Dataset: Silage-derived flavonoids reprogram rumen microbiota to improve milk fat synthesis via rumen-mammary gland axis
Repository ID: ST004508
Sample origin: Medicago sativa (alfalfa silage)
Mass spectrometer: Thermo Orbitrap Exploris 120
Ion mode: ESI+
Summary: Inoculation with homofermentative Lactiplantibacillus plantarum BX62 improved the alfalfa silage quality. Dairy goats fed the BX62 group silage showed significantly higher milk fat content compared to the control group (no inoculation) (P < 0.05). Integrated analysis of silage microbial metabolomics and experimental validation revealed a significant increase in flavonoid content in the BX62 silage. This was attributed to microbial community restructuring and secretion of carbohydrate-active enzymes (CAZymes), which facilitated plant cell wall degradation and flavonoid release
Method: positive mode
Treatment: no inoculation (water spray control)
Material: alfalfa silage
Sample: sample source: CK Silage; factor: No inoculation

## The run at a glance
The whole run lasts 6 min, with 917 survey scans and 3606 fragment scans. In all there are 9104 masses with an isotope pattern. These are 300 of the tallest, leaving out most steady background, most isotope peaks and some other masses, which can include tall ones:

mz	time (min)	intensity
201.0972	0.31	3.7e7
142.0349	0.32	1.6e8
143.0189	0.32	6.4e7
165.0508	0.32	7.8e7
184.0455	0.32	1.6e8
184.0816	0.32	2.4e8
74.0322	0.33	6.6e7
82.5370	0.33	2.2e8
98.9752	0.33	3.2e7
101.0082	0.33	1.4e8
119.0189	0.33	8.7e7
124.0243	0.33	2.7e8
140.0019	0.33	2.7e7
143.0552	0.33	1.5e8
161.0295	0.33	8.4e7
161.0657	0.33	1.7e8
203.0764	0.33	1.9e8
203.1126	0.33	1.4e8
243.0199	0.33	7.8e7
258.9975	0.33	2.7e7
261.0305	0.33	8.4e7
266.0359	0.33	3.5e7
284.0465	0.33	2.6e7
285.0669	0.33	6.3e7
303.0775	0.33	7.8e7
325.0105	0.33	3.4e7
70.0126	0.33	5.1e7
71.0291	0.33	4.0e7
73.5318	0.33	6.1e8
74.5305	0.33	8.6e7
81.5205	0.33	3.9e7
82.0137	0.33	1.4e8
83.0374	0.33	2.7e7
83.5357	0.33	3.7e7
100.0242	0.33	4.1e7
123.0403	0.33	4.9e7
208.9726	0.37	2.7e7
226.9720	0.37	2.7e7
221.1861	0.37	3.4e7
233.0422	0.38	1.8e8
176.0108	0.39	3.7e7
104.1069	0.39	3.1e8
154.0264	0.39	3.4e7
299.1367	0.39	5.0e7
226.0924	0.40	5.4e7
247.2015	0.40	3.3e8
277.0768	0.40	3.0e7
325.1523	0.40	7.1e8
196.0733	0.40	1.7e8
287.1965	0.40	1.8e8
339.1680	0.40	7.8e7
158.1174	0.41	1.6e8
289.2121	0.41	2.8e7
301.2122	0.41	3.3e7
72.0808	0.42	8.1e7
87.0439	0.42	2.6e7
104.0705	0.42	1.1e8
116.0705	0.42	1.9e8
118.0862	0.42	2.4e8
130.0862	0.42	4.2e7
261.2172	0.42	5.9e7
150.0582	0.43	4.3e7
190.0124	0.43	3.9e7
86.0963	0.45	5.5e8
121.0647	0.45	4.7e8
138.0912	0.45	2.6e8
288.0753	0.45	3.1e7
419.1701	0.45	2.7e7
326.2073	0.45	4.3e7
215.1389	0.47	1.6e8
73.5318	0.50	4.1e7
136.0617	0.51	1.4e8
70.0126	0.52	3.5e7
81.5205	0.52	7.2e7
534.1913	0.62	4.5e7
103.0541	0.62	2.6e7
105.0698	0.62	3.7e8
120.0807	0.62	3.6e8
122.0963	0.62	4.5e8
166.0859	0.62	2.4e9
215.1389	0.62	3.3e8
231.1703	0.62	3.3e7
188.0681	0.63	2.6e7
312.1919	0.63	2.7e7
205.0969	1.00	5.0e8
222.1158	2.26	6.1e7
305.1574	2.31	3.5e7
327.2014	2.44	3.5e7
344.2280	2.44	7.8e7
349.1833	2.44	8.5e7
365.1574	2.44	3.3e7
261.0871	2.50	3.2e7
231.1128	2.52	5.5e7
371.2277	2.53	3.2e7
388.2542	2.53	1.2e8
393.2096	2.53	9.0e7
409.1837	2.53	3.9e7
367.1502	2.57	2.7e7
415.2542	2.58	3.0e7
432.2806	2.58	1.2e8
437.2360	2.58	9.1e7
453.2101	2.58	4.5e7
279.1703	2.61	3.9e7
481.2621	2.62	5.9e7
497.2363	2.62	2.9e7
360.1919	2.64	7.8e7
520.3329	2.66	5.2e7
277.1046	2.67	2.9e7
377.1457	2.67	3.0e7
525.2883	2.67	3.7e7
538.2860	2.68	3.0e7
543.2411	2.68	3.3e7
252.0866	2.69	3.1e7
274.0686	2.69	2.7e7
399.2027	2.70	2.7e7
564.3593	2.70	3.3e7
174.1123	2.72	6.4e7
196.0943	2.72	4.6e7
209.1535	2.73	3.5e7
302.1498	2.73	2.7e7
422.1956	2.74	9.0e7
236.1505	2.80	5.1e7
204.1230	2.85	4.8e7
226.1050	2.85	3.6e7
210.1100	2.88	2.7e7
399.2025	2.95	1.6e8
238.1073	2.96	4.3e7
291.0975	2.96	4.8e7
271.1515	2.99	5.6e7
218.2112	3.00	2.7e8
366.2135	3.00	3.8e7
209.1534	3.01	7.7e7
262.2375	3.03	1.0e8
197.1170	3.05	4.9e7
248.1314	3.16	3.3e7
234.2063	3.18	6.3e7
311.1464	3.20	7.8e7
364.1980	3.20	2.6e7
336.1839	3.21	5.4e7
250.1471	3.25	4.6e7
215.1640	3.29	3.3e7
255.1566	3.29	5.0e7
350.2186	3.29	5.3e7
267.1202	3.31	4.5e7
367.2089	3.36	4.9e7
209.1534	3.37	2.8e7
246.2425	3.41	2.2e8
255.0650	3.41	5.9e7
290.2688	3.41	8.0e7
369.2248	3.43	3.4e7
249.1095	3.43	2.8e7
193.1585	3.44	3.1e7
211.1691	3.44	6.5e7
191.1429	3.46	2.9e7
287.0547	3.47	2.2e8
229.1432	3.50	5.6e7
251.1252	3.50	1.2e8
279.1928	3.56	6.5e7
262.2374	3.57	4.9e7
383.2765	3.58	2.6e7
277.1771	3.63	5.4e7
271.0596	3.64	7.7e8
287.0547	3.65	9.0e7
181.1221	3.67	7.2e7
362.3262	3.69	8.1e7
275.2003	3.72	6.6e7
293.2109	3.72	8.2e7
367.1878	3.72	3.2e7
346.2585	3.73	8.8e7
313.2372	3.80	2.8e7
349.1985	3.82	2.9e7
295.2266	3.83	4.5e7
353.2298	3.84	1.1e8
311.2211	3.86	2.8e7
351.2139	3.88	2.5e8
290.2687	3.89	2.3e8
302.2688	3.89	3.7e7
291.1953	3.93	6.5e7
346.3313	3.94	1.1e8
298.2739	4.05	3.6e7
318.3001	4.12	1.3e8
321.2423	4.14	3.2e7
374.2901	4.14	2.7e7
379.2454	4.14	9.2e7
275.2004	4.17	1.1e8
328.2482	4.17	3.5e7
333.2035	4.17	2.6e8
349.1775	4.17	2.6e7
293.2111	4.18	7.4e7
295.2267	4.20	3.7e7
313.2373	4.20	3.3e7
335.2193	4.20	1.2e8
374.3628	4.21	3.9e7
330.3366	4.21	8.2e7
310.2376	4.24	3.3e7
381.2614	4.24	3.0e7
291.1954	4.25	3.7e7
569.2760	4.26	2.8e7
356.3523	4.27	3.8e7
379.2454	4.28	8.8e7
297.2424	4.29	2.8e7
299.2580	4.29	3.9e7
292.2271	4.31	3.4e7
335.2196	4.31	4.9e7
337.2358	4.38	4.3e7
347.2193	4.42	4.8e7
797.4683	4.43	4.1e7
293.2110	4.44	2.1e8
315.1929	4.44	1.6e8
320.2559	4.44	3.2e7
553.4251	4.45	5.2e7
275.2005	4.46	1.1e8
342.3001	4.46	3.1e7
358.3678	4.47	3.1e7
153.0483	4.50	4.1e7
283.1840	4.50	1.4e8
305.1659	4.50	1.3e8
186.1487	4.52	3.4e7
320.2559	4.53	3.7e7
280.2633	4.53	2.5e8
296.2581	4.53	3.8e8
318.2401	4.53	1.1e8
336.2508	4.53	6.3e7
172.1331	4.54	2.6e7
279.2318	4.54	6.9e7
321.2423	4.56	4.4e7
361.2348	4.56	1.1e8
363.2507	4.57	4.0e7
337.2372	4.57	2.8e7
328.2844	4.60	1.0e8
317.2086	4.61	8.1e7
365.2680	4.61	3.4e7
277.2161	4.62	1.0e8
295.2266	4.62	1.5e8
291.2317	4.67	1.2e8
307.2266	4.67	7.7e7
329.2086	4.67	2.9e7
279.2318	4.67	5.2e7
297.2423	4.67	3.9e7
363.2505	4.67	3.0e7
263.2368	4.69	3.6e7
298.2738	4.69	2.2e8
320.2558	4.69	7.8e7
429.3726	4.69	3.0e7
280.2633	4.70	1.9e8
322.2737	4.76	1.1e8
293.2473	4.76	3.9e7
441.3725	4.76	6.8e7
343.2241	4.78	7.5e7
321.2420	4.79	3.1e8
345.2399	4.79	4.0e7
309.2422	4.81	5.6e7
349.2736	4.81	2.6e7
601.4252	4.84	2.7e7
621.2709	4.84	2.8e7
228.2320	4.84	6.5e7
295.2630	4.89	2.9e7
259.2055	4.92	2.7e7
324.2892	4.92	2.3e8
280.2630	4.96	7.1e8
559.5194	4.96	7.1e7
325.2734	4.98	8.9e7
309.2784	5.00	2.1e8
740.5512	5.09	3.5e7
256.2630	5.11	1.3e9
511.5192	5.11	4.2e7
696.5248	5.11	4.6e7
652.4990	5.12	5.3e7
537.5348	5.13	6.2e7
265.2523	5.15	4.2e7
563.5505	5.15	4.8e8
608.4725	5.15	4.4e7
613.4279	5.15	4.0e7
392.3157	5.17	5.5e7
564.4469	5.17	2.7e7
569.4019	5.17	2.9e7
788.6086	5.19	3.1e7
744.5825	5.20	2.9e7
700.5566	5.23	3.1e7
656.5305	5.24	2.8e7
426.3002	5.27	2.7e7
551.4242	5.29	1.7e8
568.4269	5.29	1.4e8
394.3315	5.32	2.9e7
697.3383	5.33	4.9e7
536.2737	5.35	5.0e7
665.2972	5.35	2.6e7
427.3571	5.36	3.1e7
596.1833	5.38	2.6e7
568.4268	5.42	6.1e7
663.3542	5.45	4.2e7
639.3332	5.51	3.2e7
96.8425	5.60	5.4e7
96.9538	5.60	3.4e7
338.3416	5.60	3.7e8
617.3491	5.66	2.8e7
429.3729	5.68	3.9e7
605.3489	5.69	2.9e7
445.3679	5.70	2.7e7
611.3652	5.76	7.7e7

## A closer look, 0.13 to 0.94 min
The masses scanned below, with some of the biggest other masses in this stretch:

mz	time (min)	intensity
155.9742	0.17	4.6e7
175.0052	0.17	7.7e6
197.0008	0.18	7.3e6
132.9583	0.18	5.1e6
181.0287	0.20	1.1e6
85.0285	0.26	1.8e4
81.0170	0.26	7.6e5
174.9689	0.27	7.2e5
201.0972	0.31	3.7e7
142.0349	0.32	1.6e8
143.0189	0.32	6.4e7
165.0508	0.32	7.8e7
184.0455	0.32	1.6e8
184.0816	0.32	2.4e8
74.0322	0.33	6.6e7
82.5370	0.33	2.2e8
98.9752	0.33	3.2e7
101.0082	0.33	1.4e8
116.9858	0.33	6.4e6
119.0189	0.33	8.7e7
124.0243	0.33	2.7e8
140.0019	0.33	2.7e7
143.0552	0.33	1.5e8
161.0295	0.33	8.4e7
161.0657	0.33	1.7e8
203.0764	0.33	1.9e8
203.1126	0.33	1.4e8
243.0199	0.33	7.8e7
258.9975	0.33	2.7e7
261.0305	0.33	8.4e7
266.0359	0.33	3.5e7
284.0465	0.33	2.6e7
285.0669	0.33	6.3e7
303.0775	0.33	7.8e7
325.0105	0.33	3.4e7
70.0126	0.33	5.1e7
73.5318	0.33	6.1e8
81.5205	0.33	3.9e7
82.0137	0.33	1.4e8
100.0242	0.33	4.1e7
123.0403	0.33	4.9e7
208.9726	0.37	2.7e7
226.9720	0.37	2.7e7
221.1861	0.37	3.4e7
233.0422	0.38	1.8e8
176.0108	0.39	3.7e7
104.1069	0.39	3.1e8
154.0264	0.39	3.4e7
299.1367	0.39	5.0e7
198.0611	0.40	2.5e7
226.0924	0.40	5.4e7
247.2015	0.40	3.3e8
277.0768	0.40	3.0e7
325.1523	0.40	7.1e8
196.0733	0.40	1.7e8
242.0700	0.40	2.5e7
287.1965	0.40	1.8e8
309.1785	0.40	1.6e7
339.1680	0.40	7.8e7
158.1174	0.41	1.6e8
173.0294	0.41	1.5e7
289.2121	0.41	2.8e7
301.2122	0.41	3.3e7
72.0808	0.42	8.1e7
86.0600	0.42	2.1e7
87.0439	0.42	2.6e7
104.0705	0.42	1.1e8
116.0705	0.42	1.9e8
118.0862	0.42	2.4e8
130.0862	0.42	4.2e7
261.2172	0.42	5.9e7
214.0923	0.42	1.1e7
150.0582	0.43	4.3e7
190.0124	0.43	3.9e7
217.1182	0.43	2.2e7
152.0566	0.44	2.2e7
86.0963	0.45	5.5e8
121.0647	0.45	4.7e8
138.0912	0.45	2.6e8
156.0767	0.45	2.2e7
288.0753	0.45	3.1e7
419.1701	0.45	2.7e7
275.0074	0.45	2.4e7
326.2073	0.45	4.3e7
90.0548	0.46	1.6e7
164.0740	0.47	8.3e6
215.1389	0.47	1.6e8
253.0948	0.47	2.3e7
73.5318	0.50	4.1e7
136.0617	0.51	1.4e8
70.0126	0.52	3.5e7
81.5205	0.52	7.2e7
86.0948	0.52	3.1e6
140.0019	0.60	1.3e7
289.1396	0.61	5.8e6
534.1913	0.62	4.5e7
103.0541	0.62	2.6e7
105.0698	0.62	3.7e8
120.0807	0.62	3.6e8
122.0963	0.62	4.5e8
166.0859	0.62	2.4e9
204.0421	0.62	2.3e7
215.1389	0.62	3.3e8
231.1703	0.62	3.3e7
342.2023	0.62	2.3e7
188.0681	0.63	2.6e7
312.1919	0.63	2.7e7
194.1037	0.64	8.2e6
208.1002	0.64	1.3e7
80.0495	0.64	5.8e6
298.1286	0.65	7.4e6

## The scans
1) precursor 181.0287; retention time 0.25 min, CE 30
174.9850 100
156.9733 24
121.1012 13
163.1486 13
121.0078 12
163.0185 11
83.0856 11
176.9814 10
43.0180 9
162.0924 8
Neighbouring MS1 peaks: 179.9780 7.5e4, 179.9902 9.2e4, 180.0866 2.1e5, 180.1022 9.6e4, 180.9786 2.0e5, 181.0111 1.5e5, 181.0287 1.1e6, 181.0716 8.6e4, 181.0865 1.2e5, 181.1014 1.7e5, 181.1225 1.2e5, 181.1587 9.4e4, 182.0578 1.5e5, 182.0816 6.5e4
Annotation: Low-mass fragments fit 43.0180 C2H3O+. The spectrum may be mixed.

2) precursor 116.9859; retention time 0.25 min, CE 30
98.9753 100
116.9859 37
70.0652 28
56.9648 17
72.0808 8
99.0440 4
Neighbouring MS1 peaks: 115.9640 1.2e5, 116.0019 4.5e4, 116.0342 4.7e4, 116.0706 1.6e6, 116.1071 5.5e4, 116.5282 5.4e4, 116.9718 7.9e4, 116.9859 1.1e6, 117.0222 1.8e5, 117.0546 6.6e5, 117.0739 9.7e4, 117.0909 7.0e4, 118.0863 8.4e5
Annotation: Probably not a sample metabolite as such: calcium adduct ion, CaC3H4NNa+. The spectrum may be mixed.

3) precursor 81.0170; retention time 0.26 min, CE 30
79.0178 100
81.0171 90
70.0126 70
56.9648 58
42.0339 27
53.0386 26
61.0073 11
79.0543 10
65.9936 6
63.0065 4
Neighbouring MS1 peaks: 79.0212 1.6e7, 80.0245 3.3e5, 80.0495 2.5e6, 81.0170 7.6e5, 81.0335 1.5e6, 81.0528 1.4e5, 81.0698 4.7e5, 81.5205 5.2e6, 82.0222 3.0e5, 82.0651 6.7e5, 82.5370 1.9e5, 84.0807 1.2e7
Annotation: Low-mass fragments fit 42.0339 C2H4N+. The spectrum may be mixed.

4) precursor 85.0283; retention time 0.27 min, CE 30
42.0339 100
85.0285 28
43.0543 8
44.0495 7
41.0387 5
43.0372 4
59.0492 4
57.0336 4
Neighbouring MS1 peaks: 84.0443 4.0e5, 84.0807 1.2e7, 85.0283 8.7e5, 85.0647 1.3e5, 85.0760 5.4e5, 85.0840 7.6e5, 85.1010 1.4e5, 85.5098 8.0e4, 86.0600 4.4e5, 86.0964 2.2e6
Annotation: Tentative composition C4H5O2+. The call may need more than this one scan. Much of the strong signal is not assigned to this ion. The spectrum may be mixed.

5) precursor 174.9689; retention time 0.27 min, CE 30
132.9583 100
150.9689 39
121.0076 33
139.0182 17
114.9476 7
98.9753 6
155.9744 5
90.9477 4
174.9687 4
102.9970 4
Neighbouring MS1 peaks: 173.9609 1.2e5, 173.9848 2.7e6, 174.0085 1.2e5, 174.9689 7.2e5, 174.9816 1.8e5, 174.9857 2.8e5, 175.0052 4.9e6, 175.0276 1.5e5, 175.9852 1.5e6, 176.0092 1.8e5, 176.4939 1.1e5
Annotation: Reads as inorganic or metal-containing ion. The spectrum may be mixed.

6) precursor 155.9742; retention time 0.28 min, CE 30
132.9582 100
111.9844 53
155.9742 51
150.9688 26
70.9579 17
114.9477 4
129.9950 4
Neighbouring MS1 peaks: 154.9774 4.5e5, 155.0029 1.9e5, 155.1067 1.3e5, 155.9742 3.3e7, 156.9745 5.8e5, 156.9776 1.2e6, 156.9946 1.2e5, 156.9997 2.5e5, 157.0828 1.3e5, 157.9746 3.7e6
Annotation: Reads as inorganic or metal-containing ion.

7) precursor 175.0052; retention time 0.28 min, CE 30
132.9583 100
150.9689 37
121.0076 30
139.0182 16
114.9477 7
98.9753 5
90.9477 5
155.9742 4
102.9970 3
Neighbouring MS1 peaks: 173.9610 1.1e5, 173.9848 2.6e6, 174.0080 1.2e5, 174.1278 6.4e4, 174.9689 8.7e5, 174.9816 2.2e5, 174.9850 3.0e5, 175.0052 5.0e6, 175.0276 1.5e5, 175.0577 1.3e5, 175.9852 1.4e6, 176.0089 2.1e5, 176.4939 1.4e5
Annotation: Reads as inorganic or metal-containing ion.

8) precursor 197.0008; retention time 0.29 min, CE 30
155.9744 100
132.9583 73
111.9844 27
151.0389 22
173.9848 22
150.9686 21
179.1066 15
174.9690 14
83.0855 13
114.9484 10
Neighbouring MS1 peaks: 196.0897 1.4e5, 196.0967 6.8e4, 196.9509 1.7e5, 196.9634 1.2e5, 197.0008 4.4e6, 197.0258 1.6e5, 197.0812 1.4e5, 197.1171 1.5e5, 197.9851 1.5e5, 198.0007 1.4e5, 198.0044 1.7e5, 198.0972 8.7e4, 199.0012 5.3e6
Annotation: Reads as metal adduct ion.

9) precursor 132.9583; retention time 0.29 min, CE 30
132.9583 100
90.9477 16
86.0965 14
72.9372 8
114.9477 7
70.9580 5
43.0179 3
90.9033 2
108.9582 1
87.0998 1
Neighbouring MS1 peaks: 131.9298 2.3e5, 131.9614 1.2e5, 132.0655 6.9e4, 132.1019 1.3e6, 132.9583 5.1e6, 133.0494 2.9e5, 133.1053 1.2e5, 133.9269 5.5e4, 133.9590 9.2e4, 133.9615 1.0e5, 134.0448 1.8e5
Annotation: Reads as inorganic or metal-containing ion. A better scan would help confirm this.

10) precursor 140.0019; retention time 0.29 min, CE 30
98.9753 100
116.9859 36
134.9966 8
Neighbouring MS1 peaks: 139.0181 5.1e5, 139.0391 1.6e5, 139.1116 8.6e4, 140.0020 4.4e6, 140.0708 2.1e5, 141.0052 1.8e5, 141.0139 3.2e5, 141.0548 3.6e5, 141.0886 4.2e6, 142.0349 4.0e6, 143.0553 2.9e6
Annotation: Reads as inorganic or metal-containing ion.

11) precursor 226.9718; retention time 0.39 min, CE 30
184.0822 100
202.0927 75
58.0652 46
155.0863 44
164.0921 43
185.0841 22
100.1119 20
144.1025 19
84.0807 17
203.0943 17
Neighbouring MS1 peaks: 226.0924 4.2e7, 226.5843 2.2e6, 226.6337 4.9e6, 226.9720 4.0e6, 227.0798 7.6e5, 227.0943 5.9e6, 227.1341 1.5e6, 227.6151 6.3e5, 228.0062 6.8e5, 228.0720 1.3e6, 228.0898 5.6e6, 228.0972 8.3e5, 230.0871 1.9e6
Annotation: Unknown. The spectrum may be mixed.

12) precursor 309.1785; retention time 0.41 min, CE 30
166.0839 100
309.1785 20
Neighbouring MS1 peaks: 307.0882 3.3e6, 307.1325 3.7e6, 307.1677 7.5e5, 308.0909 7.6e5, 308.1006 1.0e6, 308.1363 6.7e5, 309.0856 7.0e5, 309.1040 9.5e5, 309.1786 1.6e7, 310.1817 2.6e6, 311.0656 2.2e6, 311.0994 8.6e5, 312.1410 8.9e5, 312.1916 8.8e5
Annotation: Ion formula C14H26N2NaO4+; adduct and structure open. This ion alone may not settle the call.
Assigned peaks: 166.0839 C7H13NNaO2+; 309.1785 C14H26N2NaO4+ precursor

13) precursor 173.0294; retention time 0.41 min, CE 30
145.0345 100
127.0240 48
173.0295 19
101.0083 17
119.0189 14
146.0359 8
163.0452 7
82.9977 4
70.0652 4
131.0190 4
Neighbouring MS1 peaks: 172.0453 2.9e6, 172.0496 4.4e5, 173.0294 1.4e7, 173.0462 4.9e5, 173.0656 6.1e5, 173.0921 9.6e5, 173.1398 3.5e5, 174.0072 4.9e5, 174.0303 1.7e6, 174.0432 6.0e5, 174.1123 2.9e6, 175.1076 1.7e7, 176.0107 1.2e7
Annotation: Neutral losses: CO to 145.0345, CH2O2 to 127.0240.

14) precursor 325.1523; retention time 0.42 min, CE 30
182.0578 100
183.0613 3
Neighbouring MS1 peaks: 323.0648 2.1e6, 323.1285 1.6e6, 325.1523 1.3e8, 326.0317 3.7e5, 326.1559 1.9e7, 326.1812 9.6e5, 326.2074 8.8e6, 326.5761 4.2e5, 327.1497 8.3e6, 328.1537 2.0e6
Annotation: Appears at about the same time as scan 12, and the two masses fit one molecule, C14H26N2O4, as [M+Na]+ there and [M+K]+ here. So this ion is probably C14H26KN2O4+.
Assigned peaks: 182.0578 C7H13KNO2+

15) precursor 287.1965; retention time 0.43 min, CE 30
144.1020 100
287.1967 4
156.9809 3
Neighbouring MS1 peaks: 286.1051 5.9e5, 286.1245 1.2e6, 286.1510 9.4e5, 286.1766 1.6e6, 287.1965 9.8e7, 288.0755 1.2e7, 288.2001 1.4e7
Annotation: Appears at about the same time as scan 12, and together they fit one molecule, C14H26N2O4, as [M+Na]+ there and [M+H]+ here. So this ion is probably C14H27N2O4+.
Assigned peaks: 144.1020 C7H14NO2+; 287.1967 C14H27N2O4+ precursor

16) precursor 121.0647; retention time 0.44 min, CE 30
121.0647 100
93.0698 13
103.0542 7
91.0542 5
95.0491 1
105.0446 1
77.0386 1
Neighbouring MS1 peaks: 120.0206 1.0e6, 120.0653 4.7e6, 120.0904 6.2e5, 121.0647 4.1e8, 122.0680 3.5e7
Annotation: Ion formula C8H9O+; adduct and structure open.
Assigned peaks: 77.0386 C6H5+ (loss of C2H4O); 91.0542 C7H7+ (loss of CH2O); 93.0698 C7H9+ (loss of CO); 95.0491 C6H7O+ (loss of C2H2); 103.0542 C8H7+ (loss of H2O); 121.0647 C8H9O+ precursor

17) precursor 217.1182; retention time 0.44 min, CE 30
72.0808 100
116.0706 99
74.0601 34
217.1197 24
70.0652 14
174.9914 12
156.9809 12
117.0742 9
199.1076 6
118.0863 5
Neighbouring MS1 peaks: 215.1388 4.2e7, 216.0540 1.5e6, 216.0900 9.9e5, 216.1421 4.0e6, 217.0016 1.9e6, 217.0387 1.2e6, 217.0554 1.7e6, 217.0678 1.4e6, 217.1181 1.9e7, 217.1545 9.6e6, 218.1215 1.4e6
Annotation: Likely formula C9H16N2O4 ([M+H]+, ion C9H17N2O4+). Class: Carboxylic acids and derivatives.
Assigned peaks: 70.0652 C4H8N+; 72.0808 C4H10N+; 74.0601 C3H8NO+; 116.0706 C5H10NO2+; 118.0863 C5H12NO2+ (loss of C4H5NO2); 199.1076 C9H15N2O3+ (loss of H2O); 217.1197 C9H17N2O4+ precursor

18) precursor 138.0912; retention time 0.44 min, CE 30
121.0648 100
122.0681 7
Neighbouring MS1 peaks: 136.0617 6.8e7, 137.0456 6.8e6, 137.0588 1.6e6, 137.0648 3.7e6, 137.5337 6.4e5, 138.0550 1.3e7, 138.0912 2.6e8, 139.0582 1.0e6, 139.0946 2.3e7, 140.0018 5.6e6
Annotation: Ion formula C8H12NO+; adduct and structure open.
Assigned peaks: 121.0648 C8H9O+ (loss of NH3)

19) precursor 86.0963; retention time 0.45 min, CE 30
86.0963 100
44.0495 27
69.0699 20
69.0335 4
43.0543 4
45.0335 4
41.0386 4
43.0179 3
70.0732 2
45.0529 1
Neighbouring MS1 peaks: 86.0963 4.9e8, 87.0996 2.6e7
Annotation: Ion formula C5H12N+; adduct and structure open.
Assigned peaks: 41.0386 C3H5+ (loss of C2H7N); 43.0543 C3H7+ (loss of C2H5N); 44.0495 C2H6N+ (loss of C3H6); 69.0699 C5H9+ (loss of NH3); 86.0963 C5H12N+ precursor

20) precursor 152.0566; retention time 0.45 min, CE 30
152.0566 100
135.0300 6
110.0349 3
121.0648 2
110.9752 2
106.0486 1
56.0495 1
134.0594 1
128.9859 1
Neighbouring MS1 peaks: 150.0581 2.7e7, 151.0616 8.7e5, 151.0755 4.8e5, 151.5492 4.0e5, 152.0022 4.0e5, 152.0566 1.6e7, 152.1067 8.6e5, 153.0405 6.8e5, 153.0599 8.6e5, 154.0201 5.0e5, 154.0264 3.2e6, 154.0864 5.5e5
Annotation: Ion formula C5H6N5O+; adduct and structure open.
Assigned peaks: 56.0495 C3H6N+ (loss of C2N4O); 110.0349 C4H4N3O+ (loss of CH2N2); 135.0300 C5H3N4O+ (loss of NH3); 152.0566 C5H6N5O+ precursor

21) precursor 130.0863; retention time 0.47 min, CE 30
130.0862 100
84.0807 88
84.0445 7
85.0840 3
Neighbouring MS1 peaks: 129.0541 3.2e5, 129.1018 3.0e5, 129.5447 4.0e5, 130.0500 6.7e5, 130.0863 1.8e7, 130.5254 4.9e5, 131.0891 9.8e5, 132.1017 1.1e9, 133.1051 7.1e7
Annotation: Ion formula C6H12NO2+; adduct and structure open. Class: Carboxylic acids and derivatives.
Assigned peaks: 84.0445 C4H6NO+ (loss of C2H6O); 84.0807 C5H10N+ (loss of CH2O2); 130.0862 C6H12NO2+ precursor

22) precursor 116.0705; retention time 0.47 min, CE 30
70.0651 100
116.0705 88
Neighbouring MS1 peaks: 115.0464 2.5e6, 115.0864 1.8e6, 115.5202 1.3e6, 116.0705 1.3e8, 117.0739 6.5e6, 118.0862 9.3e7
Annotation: Ion formula C5H10NO2+; adduct and structure open. Class: Carboxylic acids and derivatives. Possibly formed in the source.
Assigned peaks: 70.0651 C4H8N+ (loss of CH2O2); 116.0705 C5H10NO2+ precursor

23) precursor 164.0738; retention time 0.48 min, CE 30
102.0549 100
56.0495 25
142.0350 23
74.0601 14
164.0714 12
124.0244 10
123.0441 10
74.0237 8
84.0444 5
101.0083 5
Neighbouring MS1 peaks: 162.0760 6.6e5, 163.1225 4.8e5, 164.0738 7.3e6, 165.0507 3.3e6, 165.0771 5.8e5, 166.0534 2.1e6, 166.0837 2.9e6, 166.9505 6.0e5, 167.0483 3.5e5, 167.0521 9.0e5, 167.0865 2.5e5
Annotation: C6H14NO2S, seen as [M]+; assigned to S-methylmethionine, C[S+](C)CCC(N)C(=O)O. Class: Carboxylic acids and derivatives.
Candidates for C6H14NO2S [M]+, with the chance of each: S-methylmethionine, C[S+](C)CCC(N)C(=O)O (0.91); other (0.09)
Assigned peaks: 56.0495 C3H6N+; 74.0237 C2H4NO2+ (loss of C4H10S); 74.0601 C3H8NO+ (loss of C3H6OS); 84.0444 C4H6NO+; 102.0549 C4H8NO2+ (*CCC(N)C(=O)O)

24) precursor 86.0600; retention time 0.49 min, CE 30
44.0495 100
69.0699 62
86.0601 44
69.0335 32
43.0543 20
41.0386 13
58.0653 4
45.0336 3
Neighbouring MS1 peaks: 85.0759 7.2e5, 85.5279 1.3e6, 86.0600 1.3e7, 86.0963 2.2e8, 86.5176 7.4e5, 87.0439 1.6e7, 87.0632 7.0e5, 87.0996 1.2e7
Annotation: Likely formula C4H7NO ([M+H]+, ion C4H8NO+).
Assigned peaks: 41.0386 C3H5+ (loss of CH3NO); 43.0543 C3H7+ (loss of HNCO); 44.0495 C2H6N+ (loss of C2H2O); 69.0335 C4H5O+ (loss of NH3); 86.0601 C4H8NO+ precursor

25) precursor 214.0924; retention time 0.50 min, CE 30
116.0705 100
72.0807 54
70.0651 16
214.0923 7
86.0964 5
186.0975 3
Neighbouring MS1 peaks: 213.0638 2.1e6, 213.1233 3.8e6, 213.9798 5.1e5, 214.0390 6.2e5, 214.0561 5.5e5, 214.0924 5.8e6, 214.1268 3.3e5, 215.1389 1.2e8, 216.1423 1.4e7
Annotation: The ion is best explained as C6H16NO7+.
Assigned peaks: 70.0651 C4H8N+; 72.0807 C4H10N+; 116.0705 C5H10NO2+; 214.0923 C6H16NO7+ precursor

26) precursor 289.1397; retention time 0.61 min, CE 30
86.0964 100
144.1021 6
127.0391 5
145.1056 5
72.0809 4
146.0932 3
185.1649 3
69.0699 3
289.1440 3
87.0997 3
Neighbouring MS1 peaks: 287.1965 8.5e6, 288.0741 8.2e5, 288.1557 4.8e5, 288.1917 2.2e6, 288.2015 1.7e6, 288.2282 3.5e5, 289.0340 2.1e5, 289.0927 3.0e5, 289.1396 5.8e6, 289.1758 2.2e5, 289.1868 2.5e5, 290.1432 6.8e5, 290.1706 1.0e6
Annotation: Tentative formulas, best first: C12H21N2O6+ 0.69. Top candidate: [M+H]+ of C12H20N2O6. Assuming C12H21N2O6+: fragment formulas: 144.1021 C7H14NO2+, 127.0391 C6H7O3+, 86.0964 C5H12N+, 72.0809 C4H10N+.

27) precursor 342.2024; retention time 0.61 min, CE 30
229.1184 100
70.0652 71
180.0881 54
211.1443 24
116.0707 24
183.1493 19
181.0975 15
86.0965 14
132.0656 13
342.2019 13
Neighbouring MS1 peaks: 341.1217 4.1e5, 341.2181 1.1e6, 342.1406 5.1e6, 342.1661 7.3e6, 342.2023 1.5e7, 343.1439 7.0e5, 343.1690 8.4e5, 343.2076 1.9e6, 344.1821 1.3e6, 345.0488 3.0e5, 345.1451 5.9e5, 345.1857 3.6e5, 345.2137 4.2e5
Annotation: Likely formula C16H27N3O5 ([M+H]+, ion C16H28N3O5+). Class: Carboxylic acids and derivatives.
Candidates for C16H27N3O5 [M+H]+, with the chance of each: CC(C)CC(N)C(=O)N1CCCC1C(=O)N1CC(O)CC1C(=O)O (0.09); CCC(C)C(N)C(=O)N1CCCC1C(=O)N1CC(O)CC1C(=O)O (in silico) (0.03); other (0.88)
Assigned peaks: 70.0652 C4H8N+; 86.0965 C5H12N+; 116.0707 C5H10NO2+; 132.0656 C5H10NO3+; 181.0975 C9H13N2O2+; 183.1493 C10H19N2O+; 211.1443 C11H19N2O2+; 229.1184 C10H17N2O4+; 342.2019 C16H28N3O5+ precursor

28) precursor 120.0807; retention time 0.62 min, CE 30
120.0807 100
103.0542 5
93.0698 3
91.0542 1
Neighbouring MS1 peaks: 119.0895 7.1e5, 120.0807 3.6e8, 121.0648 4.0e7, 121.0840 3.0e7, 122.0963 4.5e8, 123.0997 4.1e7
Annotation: Ion formula C8H10N+; adduct and structure open. Possibly formed in the source.
Assigned peaks: 91.0542 C7H7+ (loss of CH3N); 93.0698 C7H9+ (loss of HCN); 103.0542 C8H7+ (loss of NH3); 120.0807 C8H10N+ precursor

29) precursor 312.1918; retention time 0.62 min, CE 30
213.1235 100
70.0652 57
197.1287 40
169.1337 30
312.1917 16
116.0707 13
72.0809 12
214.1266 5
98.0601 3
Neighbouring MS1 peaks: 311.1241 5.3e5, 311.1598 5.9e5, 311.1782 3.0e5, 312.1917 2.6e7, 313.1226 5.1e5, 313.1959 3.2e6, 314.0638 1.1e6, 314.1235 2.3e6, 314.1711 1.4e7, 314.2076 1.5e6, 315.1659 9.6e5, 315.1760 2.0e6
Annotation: [M+H]+ of Val-pro-pro (C15H25N3O4); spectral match. CC(C)C(N)C(=O)N1CCCC1C(=O)N1CCCC1C(=O)O. Class: Organic Polymers / Polypeptides.
Assigned peaks: 70.0652 C4H8N+ pyrrolinium (proline/pyrrolidine immonium); 72.0809 C4H10N+ valine immonium; 116.0707 C5H10NO2+ (*N1CCCC1C(=O)O); 169.1337 C9H17N2O+ (*C1CCCN1C(=O)C(N)C(C)C); 197.1287 C10H17N2O2+ (*C(=O)C1CCCN1C(=O)C(N)C(C)C); 213.1235 C10H17N2O3+ (*N1CCCC1C(=O)N1CCCC1C(=O)O); 312.1917 C15H26N3O4+ precursor

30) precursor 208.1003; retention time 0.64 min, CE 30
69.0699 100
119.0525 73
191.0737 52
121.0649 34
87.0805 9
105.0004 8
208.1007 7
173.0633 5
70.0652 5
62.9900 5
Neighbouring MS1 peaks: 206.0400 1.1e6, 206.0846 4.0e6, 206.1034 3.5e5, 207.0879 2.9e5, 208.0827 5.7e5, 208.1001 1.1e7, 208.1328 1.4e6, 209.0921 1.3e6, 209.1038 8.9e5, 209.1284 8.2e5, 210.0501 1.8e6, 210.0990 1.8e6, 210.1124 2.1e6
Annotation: Ion formula C8H18NO3S+; adduct and structure open. Class: Carboxylic acids and derivatives.
Assigned peaks: 62.9900 CH3OS+; 69.0699 C5H9+; 70.0652 C4H8N+; 87.0805 C5H11O+; 105.0004 C3H5O2S+; 119.0525 C5H11OS+ (loss of C3H7NO2); 121.0649 C8H9O+; 173.0633 C8H13O2S+ (loss of H2O + NH3); 191.0737 C8H15O3S+ (loss of NH3); 208.1007 C8H18NO3S+ precursor

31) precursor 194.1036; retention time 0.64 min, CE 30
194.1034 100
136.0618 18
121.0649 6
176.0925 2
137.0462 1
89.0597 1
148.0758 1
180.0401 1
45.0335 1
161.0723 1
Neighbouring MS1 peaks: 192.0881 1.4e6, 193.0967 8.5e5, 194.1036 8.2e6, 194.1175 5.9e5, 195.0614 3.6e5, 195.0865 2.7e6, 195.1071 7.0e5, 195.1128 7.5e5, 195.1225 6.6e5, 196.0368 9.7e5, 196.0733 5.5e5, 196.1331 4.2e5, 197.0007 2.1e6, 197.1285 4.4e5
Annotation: Likely formula C8H11N5O ([M+H]+, ion C8H12N5O+). Class: Imidazopyrimidines.
Candidates for C8H11N5O [M+H]+, with the chance of each: CC(O)Cn1cnc2c(N)ncnc21 (0.43); 3-(6-aminopurin-9-yl)propan-1-ol, Nc1ncnc2c1ncn2CCCO (0.04); other (0.53)
Assigned peaks: 45.0335 C2H5O+; 136.0618 C5H6N5+ (loss of C3H6O); 137.0462 C5H5N4O+ (loss of C3H7N); 176.0925 C8H10N5+ (loss of H2O); 194.1034 C8H12N5O+ precursor

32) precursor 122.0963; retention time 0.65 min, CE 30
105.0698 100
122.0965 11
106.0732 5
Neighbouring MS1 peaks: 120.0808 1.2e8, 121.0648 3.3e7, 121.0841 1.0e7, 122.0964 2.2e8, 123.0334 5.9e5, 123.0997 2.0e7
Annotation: Ion formula C8H12N+; adduct and structure open.
Assigned peaks: 105.0698 C8H9+ (loss of NH3); 122.0965 C8H12N+ precursor

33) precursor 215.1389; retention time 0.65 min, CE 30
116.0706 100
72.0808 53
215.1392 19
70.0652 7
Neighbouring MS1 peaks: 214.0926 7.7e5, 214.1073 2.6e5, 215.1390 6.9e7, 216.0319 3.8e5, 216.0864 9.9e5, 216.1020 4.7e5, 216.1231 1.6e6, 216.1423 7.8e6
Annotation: [M+H]+, C10H18N2O3, CC(C)C(N)C(=O)N1CCCC1C(=O)O, Valylproline [level 2] Isomers are not excluded. Compound class: Carboxylic acids and derivatives.
Assigned peaks: 70.0652 C4H8N+ pyrrolinium (proline/pyrrolidine immonium); 72.0808 C4H10N+ valine immonium; 116.0706 C5H10NO2+ (*N1CCCC1C(=O)O); 215.1392 C10H19N2O3+ precursor

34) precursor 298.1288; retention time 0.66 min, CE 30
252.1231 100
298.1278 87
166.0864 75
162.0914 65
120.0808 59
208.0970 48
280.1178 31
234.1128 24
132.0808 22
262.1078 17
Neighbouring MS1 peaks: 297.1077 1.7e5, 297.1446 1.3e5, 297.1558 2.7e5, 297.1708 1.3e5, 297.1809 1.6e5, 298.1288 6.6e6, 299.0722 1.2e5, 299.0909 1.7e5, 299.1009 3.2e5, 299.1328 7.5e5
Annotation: Likely formula C14H19NO6 ([M+H]+, ion C14H20NO6+). Class: Carboxylic acids and derivatives.
Candidates for C14H19NO6 [M+H]+, with the chance of each: O=C(O)C(Cc1ccccc1)NC1OC(CO)C(O)C1O (0.11); O=C(O)C(Cc1ccccc1)NC1OCC(O)C(O)C1O (in silico) (0.06); O=C(O)C(Cc1ccccc1)NCC1(O)OCC(O)C1O (0.04); O=C(O)C(Cc1ccccc1)NCC(=O)C(O)C(O)CO (0.04); other (0.75)
Assigned peaks: 120.0808 C8H10N+; 132.0808 C9H10N+; 162.0914 C10H12NO+; 166.0864 C9H12NO2+; 208.0970 C11H14NO3+ (loss of C3H6O3); 234.1128 C13H16NO3+ (loss of CH2O2 + H2O); 252.1231 C13H18NO4+ (loss of CH2O2); 262.1078 C14H16NO4+ (loss of 2 H2O); 280.1178 C14H18NO5+ (loss of H2O); 298.1278 C14H20NO6+ precursor

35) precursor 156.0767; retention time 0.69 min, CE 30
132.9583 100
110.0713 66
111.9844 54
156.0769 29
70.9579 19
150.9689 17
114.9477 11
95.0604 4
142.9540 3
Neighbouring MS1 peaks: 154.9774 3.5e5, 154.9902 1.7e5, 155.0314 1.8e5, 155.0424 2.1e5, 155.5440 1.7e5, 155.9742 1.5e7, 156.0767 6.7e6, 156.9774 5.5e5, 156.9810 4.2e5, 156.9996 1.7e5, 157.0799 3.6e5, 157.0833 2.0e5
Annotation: Reads as inorganic or metal-containing ion. A better scan would help confirm this. The spectrum may be mixed.

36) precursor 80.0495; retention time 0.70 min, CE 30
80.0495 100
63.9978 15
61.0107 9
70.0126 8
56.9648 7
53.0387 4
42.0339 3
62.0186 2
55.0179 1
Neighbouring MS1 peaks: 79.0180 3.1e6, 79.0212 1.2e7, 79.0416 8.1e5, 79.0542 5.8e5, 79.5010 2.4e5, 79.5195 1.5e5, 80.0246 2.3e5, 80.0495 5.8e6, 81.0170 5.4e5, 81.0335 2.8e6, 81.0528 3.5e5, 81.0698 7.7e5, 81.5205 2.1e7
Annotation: Neutral losses: HCN to 53.0387. Low-mass fragments fit 53.0387 C4H5+.

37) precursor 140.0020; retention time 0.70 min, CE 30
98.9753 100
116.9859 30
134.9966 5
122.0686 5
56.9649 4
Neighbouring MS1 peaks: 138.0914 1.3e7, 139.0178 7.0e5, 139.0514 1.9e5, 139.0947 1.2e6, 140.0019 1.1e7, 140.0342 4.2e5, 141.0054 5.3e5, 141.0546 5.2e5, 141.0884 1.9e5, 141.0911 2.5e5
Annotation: Reads as inorganic or metal-containing ion.

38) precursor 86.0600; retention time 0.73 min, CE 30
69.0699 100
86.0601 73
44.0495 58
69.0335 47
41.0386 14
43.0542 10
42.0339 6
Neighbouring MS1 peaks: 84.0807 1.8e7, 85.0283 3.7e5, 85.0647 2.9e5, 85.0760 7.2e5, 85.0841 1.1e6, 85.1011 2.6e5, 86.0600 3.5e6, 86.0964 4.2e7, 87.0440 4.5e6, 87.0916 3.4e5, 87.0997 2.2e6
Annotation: Likely formula C4H7NO ([M+H]+, ion C4H8NO+). The spectrum may be mixed.
Assigned peaks: 41.0386 C3H5+ (loss of CH3NO); 42.0339 C2H4N+ (loss of C2H4O); 43.0542 C3H7+ (loss of HNCO); 44.0495 C2H6N+ (loss of C2H2O); 69.0335 C4H5O+ (loss of NH3); 86.0601 C4H8NO+ precursor

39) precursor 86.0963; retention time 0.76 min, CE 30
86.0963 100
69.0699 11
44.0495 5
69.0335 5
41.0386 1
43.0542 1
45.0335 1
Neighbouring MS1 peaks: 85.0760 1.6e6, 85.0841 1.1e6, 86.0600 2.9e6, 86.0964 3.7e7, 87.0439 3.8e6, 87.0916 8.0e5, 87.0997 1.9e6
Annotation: Likely formula C5H11N ([M+H]+, ion C5H12N+).
Candidates for C5H11N [M+H]+, with the chance of each: 3-methylbutan-1-imine, CC(C)CC=N (0.14); Piperidine, C1CCNCC1 (0.07); 2-Methylpyrrolidine, CC1CCCN1 (0.04); other (0.75)
Assigned peaks: 41.0386 C3H5+ (loss of C2H7N); 43.0542 C3H7+ (loss of C2H5N); 44.0495 C2H6N+ (loss of C3H6); 69.0699 C5H9+ (loss of NH3); 86.0963 C5H12N+ precursor

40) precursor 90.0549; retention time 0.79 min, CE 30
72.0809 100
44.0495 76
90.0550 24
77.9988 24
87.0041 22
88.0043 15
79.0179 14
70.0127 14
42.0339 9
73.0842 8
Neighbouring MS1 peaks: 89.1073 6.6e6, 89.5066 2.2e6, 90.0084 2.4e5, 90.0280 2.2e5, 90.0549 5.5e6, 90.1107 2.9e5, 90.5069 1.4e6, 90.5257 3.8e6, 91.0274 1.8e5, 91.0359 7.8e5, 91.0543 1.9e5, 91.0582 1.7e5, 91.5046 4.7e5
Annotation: Ion formula C3H8NO2+; adduct and structure open. Much of the strong signal is not assigned to this ion. The spectrum may be mixed.

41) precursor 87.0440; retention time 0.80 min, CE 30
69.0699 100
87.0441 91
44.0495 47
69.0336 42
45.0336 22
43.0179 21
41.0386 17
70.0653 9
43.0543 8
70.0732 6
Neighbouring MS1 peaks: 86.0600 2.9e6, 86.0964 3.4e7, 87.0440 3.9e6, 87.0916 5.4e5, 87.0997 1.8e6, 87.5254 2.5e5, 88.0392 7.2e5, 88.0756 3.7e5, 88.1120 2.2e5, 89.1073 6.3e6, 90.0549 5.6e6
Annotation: Likely formula C4H6O2 ([M+H]+, ion C4H7O2+).

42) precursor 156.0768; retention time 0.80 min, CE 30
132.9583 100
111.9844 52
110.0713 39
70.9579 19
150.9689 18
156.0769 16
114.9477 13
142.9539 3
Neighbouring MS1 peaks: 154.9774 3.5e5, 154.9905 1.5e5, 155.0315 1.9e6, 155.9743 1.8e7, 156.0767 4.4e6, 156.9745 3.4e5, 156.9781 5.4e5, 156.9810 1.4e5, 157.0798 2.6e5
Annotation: Reads as inorganic or metal-containing ion. A better scan would help confirm this. The spectrum may be mixed.

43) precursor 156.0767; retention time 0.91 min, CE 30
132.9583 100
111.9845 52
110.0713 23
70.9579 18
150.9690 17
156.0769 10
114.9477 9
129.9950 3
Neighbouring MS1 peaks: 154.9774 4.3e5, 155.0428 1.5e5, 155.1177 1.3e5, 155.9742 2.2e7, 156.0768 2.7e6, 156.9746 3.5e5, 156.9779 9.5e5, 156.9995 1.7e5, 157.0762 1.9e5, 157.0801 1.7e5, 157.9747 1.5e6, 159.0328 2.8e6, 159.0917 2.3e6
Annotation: Reads as inorganic or metal-containing ion. A better scan would help confirm this. The spectrum may be mixed.

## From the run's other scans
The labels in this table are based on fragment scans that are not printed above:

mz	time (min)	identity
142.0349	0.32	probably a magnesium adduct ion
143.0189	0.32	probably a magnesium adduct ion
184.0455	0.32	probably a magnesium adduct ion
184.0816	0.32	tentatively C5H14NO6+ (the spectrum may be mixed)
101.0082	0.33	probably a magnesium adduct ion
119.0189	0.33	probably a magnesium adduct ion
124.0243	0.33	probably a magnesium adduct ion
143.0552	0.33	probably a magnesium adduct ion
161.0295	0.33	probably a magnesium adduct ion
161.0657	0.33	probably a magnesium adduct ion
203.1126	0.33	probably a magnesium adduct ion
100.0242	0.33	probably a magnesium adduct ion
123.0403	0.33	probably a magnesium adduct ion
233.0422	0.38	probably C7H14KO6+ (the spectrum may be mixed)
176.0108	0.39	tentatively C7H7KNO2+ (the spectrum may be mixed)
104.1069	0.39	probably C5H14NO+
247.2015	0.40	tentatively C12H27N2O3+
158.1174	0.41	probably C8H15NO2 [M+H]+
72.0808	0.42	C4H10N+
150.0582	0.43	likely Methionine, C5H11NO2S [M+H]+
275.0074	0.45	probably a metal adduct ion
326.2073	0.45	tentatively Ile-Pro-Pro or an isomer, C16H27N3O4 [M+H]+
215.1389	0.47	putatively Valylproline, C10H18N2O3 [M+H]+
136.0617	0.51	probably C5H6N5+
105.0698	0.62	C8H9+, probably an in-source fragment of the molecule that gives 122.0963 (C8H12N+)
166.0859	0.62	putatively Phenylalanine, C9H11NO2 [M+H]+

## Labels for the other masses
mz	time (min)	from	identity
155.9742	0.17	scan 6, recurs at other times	probably an inorganic or metal-containing ion (perhaps background, or a peak's tail)
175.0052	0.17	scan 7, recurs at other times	probably an inorganic or metal-containing ion (perhaps background, or a peak's tail)
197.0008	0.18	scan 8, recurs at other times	probably a metal adduct ion (perhaps background, or a peak's tail)
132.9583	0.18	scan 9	probably an inorganic or metal-containing ion
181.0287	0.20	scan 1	unassigned
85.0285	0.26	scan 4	tentatively C4H5O2+ (the spectrum may be mixed)
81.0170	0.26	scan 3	unassigned
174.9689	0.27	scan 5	probably an inorganic or metal-containing ion
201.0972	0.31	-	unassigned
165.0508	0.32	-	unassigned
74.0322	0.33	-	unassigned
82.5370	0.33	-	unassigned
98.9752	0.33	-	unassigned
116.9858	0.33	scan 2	probably a calcium adduct ion
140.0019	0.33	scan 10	probably an inorganic or metal-containing ion
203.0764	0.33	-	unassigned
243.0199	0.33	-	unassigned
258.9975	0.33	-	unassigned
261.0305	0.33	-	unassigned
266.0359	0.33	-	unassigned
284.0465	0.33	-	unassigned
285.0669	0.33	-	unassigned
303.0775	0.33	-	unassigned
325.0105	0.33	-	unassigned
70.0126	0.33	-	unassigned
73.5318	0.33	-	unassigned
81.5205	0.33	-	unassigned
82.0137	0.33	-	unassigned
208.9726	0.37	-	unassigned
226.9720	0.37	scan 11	unassigned
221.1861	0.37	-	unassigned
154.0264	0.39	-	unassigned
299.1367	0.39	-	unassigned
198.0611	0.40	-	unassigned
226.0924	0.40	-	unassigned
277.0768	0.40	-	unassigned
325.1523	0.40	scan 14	probably C14H26KN2O4+, which with 287.1965 and 309.1785 fits [M+K]+ of C14H26N2O4
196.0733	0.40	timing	probably [M+K]+ of the molecule that gives 158.1174 (C8H15NO2)
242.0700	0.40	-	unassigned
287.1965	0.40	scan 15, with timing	probably [M+H]+ of the molecule that gives 325.1523 (C14H26N2O4)
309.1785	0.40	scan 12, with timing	probably [M+Na]+ of the molecule that gives 325.1523 (C14H26N2O4)
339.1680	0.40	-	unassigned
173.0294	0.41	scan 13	unassigned
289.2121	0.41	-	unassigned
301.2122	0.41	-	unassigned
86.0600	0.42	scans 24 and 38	probably C4H7NO [M+H]+
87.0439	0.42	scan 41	probably C4H6O2 [M+H]+
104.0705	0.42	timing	probably [M+NH4]+ of the molecule that gives 87.0439 (C4H6O2)
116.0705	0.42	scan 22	C5H10NO2+
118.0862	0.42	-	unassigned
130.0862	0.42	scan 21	C6H12NO2+
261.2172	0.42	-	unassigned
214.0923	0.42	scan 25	C6H16NO7+
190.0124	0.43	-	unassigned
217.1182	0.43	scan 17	probably C9H16N2O4 [M+H]+
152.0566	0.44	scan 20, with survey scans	probably an isotope peak of 150.0582, and not the ion that its scan alone suggests
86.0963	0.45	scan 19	C5H12N+
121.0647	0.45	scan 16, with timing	C8H9O+, probably an in-source fragment of the molecule that gives 138.0912 (C8H12NO+)
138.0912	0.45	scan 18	C8H12NO+
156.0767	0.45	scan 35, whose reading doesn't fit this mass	unassigned
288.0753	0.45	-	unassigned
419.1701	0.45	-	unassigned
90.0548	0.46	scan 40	probably C3H8NO2+ (the spectrum may be mixed)
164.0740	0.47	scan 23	S-methylmethionine, C6H14NO2S [M]+
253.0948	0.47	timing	probably [M+K]+ of the molecule that gives 215.1389 (putatively Valylproline)
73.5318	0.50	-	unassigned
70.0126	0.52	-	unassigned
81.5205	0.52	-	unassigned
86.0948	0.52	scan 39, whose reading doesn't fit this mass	unassigned
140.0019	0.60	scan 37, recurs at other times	probably an inorganic or metal-containing ion (perhaps background, or a peak's tail)
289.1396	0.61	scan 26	unassigned
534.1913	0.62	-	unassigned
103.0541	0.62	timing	probably an in-source fragment of the molecule that gives 120.0807 (C8H10N+)
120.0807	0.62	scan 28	C8H10N+
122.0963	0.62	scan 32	C8H12N+
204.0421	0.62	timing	probably [M+K]+ of the molecule that gives 166.0859 (putatively Phenylalanine)
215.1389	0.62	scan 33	putatively Valylproline, C10H18N2O3 [M+H]+
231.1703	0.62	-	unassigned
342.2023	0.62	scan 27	probably C16H27N3O5 [M+H]+
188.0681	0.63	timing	probably [M+Na]+ of the molecule that gives 166.0859 (putatively Phenylalanine)
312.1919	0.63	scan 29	putatively Val-pro-pro, C15H25N3O4 [M+H]+
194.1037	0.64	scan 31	probably C8H11N5O [M+H]+
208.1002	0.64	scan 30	C8H18NO3S+
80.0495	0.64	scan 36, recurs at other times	unassigned (perhaps background, or a peak's tail)
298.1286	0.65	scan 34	probably C14H19NO6 [M+H]+

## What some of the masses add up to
- At 0.40 min, 3 masses probably come from one molecule, C14H26N2O4: 325.1523 [M+K]+, 287.1965 [M+H]+ and 309.1785 [M+Na]+.
- At 0.41 min, 2 masses probably come from one molecule, C8H15NO2: 158.1174 [M+H]+ and 196.0733 [M+K]+.
- At 0.42 min, 2 masses probably come from one molecule, C4H6O2: 87.0439 [M+H]+ and 104.0705 [M+NH4]+.
- At 0.47 min, 2 masses probably come from one molecule, putatively Valylproline (C10H18N2O3): 215.1389 [M+H]+ and 253.0948 [M+K]+.
- At 0.62 min, 3 masses probably come from one molecule, putatively Phenylalanine (C9H11NO2): 166.0859 [M+H]+, 188.0681 [M+Na]+ and 204.0421 [M+K]+.